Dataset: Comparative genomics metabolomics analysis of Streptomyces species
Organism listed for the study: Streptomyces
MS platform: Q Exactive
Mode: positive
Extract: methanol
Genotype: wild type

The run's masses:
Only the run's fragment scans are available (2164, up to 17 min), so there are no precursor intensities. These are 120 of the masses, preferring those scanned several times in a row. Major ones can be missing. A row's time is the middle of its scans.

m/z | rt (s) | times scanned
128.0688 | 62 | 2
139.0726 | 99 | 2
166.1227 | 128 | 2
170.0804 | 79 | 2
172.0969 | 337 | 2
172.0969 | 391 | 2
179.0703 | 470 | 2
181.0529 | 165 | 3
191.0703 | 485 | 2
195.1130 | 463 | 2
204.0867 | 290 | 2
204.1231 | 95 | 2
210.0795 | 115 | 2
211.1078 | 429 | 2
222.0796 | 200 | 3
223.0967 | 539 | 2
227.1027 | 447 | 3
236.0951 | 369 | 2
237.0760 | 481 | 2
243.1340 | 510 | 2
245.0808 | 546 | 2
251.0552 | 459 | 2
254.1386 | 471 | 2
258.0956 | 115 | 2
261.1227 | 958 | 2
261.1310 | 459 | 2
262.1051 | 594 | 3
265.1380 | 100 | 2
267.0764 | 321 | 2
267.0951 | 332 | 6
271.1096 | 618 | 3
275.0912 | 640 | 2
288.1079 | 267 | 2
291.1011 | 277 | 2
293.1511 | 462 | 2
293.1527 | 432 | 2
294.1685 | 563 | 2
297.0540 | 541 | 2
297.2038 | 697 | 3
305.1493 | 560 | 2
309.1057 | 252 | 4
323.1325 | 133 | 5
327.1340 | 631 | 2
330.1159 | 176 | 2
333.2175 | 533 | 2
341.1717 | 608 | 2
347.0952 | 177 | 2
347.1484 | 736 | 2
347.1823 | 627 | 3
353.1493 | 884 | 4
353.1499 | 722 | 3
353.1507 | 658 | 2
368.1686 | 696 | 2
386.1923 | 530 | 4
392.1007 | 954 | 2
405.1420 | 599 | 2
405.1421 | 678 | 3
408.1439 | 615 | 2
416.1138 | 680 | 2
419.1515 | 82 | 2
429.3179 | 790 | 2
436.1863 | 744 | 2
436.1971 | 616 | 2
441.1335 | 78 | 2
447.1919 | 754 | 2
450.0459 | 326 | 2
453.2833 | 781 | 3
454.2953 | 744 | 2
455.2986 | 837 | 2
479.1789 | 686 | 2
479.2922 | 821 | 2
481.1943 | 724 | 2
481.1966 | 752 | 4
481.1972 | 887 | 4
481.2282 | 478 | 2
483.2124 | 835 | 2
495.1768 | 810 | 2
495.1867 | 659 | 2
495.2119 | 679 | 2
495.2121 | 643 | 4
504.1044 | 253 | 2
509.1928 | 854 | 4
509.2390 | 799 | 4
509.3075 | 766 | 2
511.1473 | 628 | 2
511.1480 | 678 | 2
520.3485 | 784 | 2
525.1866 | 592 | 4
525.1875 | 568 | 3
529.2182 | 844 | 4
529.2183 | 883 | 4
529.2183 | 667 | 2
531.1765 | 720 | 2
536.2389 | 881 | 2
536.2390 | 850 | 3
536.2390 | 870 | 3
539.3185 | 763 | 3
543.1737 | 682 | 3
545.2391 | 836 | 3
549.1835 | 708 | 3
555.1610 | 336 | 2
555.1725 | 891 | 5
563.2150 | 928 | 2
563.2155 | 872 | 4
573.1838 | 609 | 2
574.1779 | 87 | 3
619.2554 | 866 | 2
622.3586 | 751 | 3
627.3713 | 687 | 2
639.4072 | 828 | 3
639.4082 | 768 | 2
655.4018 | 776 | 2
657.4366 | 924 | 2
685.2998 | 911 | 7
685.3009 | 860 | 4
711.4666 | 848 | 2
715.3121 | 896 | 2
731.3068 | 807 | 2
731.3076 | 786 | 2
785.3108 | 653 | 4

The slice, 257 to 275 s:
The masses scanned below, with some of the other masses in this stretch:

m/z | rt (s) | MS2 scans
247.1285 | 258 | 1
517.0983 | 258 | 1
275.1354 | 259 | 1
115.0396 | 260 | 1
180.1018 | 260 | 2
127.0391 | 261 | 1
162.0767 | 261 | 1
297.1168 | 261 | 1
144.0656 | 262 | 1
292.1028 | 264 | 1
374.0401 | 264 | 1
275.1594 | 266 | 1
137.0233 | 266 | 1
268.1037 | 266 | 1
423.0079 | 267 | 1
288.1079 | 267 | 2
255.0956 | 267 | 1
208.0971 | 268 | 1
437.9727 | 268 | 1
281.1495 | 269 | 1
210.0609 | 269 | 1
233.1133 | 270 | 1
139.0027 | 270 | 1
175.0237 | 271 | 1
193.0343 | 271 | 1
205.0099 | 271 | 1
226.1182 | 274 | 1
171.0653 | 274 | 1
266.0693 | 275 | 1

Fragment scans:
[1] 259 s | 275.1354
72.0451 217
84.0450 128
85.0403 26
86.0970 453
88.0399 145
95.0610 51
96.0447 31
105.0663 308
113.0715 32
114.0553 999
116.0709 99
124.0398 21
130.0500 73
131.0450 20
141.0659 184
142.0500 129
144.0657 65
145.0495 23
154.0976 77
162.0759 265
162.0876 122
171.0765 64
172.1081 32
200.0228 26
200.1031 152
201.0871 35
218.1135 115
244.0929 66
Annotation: Ion C10H19N4O5+, likely [M+H]+ of C10H18N4O5; structure open.
Peak assignments: 72.0451 = C3H6NO+; 84.0450 = C4H6NO+; 86.0970 = C5H12N+; 88.0399 = C3H6NO2+; 95.0610 = C5H7N2+; 105.0663 = C3H9N2O2+; 114.0553 = C5H8NO2+; 116.0709 = C5H10NO2+; 130.0500 = C5H8NO3+; 141.0659 = C6H9N2O2+; 142.0500 = C6H8NO3+; 144.0657 = C6H10NO3+; 154.0976 = C7H12N3O+; 162.0759 = C6H12NO4+; 162.0876 = C5H12N3O3+; 171.0765 = C7H11N2O3+; 200.1031 = C8H14N3O3+ (loss of C2H5NO2); 218.1135 = C8H16N3O4+ (loss of C2H3NO); 244.0929 = C9H14N3O5+ (loss of CH5N)

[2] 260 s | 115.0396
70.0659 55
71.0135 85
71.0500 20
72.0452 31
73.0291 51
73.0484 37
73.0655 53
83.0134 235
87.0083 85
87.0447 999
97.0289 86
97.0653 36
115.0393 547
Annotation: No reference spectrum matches. No confident formula. Losses from the precursor: CO to 87.0447, CH4O to 83.0134. Small ions: 97.0289 C5H5O2+, 87.0447 C4H7O2+, 87.0083 C3H3O3+, 83.0134 C4H3O2+.

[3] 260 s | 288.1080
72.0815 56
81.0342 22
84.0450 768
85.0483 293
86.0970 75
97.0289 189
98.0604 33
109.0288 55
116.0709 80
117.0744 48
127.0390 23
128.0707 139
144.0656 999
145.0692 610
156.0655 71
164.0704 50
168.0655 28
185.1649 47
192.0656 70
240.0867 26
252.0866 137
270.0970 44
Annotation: Composition C12H18NO7+; not identified further.
Peak assignments: 72.0815 = C4H10N+; 84.0450 = C4H6NO+; 86.0970 = C5H12N+; 97.0289 = C5H5O2+; 109.0288 = C6H5O2+; 116.0709 = C5H10NO2+; 128.0707 = C6H10NO2+; 144.0656 = C6H10NO3+; 156.0655 = C7H10NO3+; 164.0704 = C9H10NO2+; 192.0656 = C10H10NO3+; 252.0866 = C12H14NO5+ (loss of 2 H2O); 270.0970 = C12H16NO6+ (loss of H2O)

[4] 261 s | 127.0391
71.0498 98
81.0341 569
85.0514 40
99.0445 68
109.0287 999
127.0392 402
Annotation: Composition C6H7O3+; not identified further.
Peak assignments: 71.0498 = C4H7O+ (loss of C2O2); 81.0341 = C5H5O+ (loss of CH2O2); 99.0445 = C5H7O2+ (loss of CO); 109.0287 = C6H5O2+ (loss of H2O); 127.0392 = C6H7O3+ precursor

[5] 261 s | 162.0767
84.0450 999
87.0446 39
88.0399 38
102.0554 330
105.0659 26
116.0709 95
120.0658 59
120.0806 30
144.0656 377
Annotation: Tentatively methyl glutamate, COC(=O)C(N)CCC(=O)O (C6H11NO4, [M+H]+).
Ranked candidates for C6H11NO4 [M+H]+: methyl glutamate, COC(=O)C(N)CCC(=O)O (60%); other (40%)
Peak assignments: 84.0450 = C4H6NO+ (loss of C2H6O3); 102.0554 = C4H8NO2+ (loss of C2H4O2); 116.0709 = C5H10NO2+ (loss of CH2O2); 120.0658 = C4H10NO3+ (loss of C2H2O); 144.0656 = C6H10NO3+ (loss of H2O)

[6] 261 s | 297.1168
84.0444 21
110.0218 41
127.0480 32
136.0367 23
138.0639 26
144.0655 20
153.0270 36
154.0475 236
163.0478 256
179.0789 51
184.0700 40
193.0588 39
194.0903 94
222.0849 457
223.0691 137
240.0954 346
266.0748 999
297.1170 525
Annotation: Appears at about the same time as scan 1, and together they fit one molecule, C10H18N4O5, as [M+H]+ there and [M+Na]+ here. The ion is then C10H18N4NaO5+.
Ranked candidates for C10H18N4O5 [M+Na]+: CNC(=O)NCC(NC(=O)CCNC(C)=O)C(=O)O (in silico) (13%); other (87%)
Peak assignments: 110.0218 = C3H5NNaO2+; 154.0475 = C5H9NNaO3+; 163.0478 = C6H8N2NaO2+; 184.0700 = C5H11N3NaO3+; 194.0903 = C7H13N3NaO2+; 222.0849 = C8H13N3NaO3+ (loss of C2H5NO2); 223.0691 = C8H12N2NaO4+ (loss of C2H6N2O); 240.0954 = C8H15N3NaO4+ (loss of C2H3NO); 266.0748 = C9H13N3NaO5+ (loss of CH5N); 297.1170 = C10H18N4NaO5+ precursor

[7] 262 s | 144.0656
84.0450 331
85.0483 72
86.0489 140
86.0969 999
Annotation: Composition C6H10NO3+; not identified further. Some main peaks are unassigned, so the spectrum may be mixed.

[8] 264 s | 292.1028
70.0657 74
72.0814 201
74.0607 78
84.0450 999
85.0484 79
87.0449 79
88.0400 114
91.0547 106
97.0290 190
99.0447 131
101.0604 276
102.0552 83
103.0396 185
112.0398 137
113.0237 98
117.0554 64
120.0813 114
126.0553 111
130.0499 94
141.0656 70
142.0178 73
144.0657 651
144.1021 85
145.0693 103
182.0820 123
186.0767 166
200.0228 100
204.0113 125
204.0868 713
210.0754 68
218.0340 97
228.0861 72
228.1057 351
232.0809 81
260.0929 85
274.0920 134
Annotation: Composition C11H18NO8+; not identified further. Likely class: Carboxylic acids and derivatives.
Peak assignments: 70.0657 = C4H8N+; 72.0814 = C4H10N+; 74.0607 = C3H8NO+; 84.0450 = C4H6NO+; 87.0449 = C4H7O2+; 88.0400 = C3H6NO2+; 91.0547 = C7H7+; 97.0290 = C5H5O2+; 99.0447 = C5H7O2+; 101.0604 = C5H9O2+; 102.0552 = C4H8NO2+; 103.0396 = C4H7O3+; 112.0398 = C5H6NO2+; 113.0237 = C5H5O3+; 117.0554 = C5H9O3+; 120.0813 = C8H10N+; 126.0553 = C6H8NO2+; 130.0499 = C5H8NO3+; 144.0657 = C6H10NO3+; 144.1021 = C7H14NO2+; 182.0820 = C9H12NO3+; 186.0767 = C8H12NO4+; 204.0868 = C8H14NO5+ (loss of C3H4O3); 274.0920 = C11H16NO7+ (loss of H2O)

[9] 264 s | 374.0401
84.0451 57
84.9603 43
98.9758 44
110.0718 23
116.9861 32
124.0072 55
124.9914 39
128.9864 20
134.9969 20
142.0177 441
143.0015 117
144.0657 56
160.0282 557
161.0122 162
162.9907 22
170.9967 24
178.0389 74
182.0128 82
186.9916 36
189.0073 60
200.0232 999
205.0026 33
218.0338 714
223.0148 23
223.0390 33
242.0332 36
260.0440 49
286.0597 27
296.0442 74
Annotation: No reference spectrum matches. No confident formula. Small ions: 144.0657 C6H10NO3+, 84.0451 C4H6NO+.

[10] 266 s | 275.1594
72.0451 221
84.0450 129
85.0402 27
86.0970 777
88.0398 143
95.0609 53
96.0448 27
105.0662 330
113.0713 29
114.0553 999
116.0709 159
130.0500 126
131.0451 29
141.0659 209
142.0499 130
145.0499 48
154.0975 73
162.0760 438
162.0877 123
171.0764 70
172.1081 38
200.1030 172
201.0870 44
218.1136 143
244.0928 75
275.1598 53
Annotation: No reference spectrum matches. No confident formula. Small ions: 171.0764 C7H11N2O3+, 154.0975 C7H12N3O+, 142.0499 C6H8NO3+, 141.0659 C6H9N2O2+, 130.0500 C5H8NO3+, 116.0709 C5H10NO2+, 114.0553 C5H8NO2+, 105.0662 C3H9N2O2+, 95.0609 C5H7N2+, 88.0398 C3H6NO2+, 86.0970 C5H12N+, 84.0450 C4H6NO+, 72.0451 C3H6NO+. Often a marker: 86.0970 (leucine or isoleucine immonium); isomers are possible.

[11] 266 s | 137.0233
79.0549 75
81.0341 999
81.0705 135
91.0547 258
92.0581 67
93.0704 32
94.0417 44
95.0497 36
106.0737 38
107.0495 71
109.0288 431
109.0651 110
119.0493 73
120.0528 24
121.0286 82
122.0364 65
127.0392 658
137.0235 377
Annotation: Composition C7H5O3+; not identified further.
Peak assignments: 81.0341 = C5H5O+ (loss of C2O2); 109.0288 = C6H5O2+ (loss of CO); 137.0235 = C7H5O3+ precursor

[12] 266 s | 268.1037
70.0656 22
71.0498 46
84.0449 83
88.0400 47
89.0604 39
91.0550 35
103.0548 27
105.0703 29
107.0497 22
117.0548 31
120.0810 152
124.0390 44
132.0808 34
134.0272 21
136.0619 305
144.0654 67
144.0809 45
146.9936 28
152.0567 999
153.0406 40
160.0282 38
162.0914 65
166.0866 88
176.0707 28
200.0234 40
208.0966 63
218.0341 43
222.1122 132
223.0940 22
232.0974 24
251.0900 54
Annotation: Ion C10H14N5O4+, likely [M+H]+ of C10H13N5O4; structure open.
Peak assignments: 71.0498 = C4H7O+; 84.0449 = C4H6NO+; 88.0400 = C3H6NO2+; 120.0810 = C8H10N+; 124.0390 = C6H6NO2+; 136.0619 = C5H6N5+; 144.0654 = C6H10NO3+; 152.0567 = C5H6N5O+; 153.0406 = C5H5N4O2+

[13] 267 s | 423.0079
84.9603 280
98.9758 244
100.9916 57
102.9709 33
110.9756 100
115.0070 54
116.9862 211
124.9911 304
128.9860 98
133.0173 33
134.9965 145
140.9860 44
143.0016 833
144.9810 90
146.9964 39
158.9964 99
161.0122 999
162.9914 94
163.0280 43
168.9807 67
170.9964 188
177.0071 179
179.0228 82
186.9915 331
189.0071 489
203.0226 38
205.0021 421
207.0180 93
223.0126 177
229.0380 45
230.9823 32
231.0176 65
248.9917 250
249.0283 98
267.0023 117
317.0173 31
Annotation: Reads as metal adduct ion.

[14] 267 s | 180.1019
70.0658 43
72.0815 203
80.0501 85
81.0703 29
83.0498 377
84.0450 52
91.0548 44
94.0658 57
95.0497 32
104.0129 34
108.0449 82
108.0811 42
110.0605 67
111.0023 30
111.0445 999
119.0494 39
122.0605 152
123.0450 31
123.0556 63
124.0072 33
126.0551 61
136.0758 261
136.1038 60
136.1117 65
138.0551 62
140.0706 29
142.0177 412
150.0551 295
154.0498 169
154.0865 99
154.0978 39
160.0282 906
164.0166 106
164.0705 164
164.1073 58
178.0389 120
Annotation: Composition C10H14NO2+; not identified further.
Peak assignments: 70.0658 = C4H8N+; 72.0815 = C4H10N+; 80.0501 = C5H6N+; 83.0498 = C5H7O+ (loss of C5H7NO); 84.0450 = C4H6NO+ (loss of C6H8O); 91.0548 = C7H7+ (loss of C3H7NO2); 94.0658 = C6H8N+ (loss of C4H6O2); 108.0449 = C6H6NO+ (loss of C4H8O); 108.0811 = C7H10N+ (loss of C3H4O2); 110.0605 = C6H8NO+ (loss of C4H6O); 111.0445 = C6H7O2+ (loss of C4H7N); 122.0605 = C7H8NO+ (loss of C3H6O); 126.0551 = C6H8NO2+ (loss of C4H6); 136.0758 = C8H10NO+ (loss of C2H4O); 136.1117 = C9H14N+ (loss of CO2); 138.0551 = C7H8NO2+ (loss of C3H6); 150.0551 = C8H8NO2+ (loss of C2H6); 154.0865 = C8H12NO2+ (loss of C2H2); 164.0705 = C9H10NO2+ (loss of CH4)

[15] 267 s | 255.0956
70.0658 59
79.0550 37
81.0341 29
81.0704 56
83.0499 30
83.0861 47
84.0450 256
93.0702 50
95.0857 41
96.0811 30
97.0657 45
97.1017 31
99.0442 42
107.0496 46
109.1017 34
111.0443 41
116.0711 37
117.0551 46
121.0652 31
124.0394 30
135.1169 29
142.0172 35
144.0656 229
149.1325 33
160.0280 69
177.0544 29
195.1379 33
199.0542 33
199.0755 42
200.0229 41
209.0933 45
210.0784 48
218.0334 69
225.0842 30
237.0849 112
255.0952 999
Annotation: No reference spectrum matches. No confident formula. Losses from the precursor: H2O to 237.0849. Small ions: 144.0656 C6H10NO3+, 117.0551 C5H9O3+, 116.0711 C5H10NO2+, 111.0443 C6H7O2+, 99.0442 C5H7O2+, 96.0811 C6H10N+, 84.0450 C4H6NO+, 81.0341 C5H5O+. Often a marker: 84.0450 (glutamate or glutamine fragment); isomers are possible.

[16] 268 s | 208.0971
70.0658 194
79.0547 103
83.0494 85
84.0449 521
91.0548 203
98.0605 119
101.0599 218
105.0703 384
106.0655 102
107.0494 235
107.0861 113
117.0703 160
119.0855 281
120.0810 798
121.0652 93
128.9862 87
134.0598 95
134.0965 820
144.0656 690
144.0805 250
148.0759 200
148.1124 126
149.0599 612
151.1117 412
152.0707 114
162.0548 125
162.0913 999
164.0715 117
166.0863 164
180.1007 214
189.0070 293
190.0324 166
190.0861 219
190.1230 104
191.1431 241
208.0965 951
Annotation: Ion C11H14NO3+, likely [M+H]+ of C11H13NO3; structure open.
Ranked candidates for C11H13NO3 [M+H]+: N-acetylphenylalanine, CC(=O)NC(Cc1ccccc1)C(=O)O (44%); other (56%)
Peak assignments: 70.0658 = C4H8N+; 79.0547 = C6H7+; 83.0494 = C5H7O+; 84.0449 = C4H6NO+; 91.0548 = C7H7+; 98.0605 = C5H8NO+; 101.0599 = C5H9O2+; 105.0703 = C8H9+; 106.0655 = C7H8N+; 107.0494 = C7H7O+; 107.0861 = C8H11+; 117.0703 = C9H9+ (loss of C2H5NO3); 119.0855 = C9H11+ (loss of C2H3NO3); 120.0810 = C8H10N+ (loss of C3H4O3); 121.0652 = C8H9O+ (loss of C3H5NO2); 134.0598 = C8H8NO+ (loss of C3H6O2); 134.0965 = C9H12N+ (loss of C2H2O3); 144.0656 = C6H10NO3+ (loss of C5H4); 144.0805 = C10H10N+ (loss of CH2O2 + H2O); 148.0759 = C9H10NO+ (loss of C2H4O2); 149.0599 = C9H9O2+ (loss of C2H5NO); 152.0707 = C8H10NO2+ (loss of C3H4O); 162.0548 = C9H8NO2+ (loss of C2H6O); 162.0913 = C10H12NO+ (loss of CH2O2); 164.0715 = C9H10NO2+ (loss of C2H4O); 166.0863 = C9H12NO2+ (loss of C2H2O); 190.0861 = C11H12NO2+ (loss of H2O); 208.0965 = C11H14NO3+ precursor

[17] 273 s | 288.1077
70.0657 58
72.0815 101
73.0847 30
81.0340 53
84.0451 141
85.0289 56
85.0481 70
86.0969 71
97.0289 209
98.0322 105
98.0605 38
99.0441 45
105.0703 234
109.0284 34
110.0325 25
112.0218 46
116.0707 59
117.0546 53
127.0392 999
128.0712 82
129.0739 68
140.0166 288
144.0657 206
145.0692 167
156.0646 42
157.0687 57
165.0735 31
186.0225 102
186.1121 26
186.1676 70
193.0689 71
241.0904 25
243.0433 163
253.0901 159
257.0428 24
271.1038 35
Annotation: Ion C12H18NO7+, likely [M+H]+ of C12H17NO7; structure open.
Peak assignments: 70.0657 = C4H8N+; 72.0815 = C4H10N+; 81.0340 = C5H5O+; 84.0451 = C4H6NO+; 85.0289 = C4H5O2+; 86.0969 = C5H12N+; 97.0289 = C5H5O2+; 99.0441 = C5H7O2+; 105.0703 = C8H9+; 116.0707 = C5H10NO2+; 117.0546 = C5H9O3+; 127.0392 = C6H7O3+; 128.0712 = C6H10NO2+; 144.0657 = C6H10NO3+

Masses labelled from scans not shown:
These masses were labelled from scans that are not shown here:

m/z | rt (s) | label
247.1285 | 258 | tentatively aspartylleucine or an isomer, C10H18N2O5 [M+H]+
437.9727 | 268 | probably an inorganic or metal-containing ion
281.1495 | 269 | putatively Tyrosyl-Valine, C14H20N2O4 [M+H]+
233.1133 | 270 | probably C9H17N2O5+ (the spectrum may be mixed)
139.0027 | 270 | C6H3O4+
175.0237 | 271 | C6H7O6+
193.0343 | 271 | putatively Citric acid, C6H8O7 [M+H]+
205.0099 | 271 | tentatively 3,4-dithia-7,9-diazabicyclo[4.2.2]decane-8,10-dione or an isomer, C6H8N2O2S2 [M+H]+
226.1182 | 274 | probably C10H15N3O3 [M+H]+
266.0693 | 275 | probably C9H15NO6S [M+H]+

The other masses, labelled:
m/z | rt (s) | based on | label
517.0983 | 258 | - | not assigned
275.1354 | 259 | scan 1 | probably C10H18N4O5 [M+H]+
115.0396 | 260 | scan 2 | not assigned
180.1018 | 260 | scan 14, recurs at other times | C10H14NO2+ (perhaps background, or a peak's tail)
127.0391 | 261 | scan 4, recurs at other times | C6H7O3+ (perhaps background, or a peak's tail)
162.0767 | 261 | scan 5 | tentatively methyl glutamate, C6H11NO4 [M+H]+
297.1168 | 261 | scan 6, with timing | probably [M+Na]+ of the molecule that gives 275.1354 (C10H18N4O5)
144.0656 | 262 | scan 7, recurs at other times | probably C6H10NO3+ (the spectrum may be mixed) (perhaps background, or a peak's tail)
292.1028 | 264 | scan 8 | C11H18NO8+
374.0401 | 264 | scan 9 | not assigned
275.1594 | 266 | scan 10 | not assigned
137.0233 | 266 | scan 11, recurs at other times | C7H5O3+ (perhaps background, or a peak's tail)
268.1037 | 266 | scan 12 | probably C10H13N5O4 [M+H]+
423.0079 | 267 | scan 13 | probably a metal adduct ion
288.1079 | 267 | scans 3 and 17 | probably C12H17NO7 [M+H]+
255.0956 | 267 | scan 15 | not assigned
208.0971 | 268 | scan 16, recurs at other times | probably C11H13NO3 [M+H]+ (perhaps background, or a peak's tail)
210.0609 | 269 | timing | probably [M+NH4]+ of the molecule that gives 193.0343 (putatively Citric acid)
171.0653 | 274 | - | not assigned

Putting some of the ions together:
- At 259 s, 2 masses probably come from one molecule, C10H18N4O5: 275.1354 [M+H]+ and 297.1168 [M+Na]+.
- At 271 s, 2 masses probably come from one molecule, putatively Citric acid (C6H8O7): 193.0343 [M+H]+ and 210.0609 [M+NH4]+.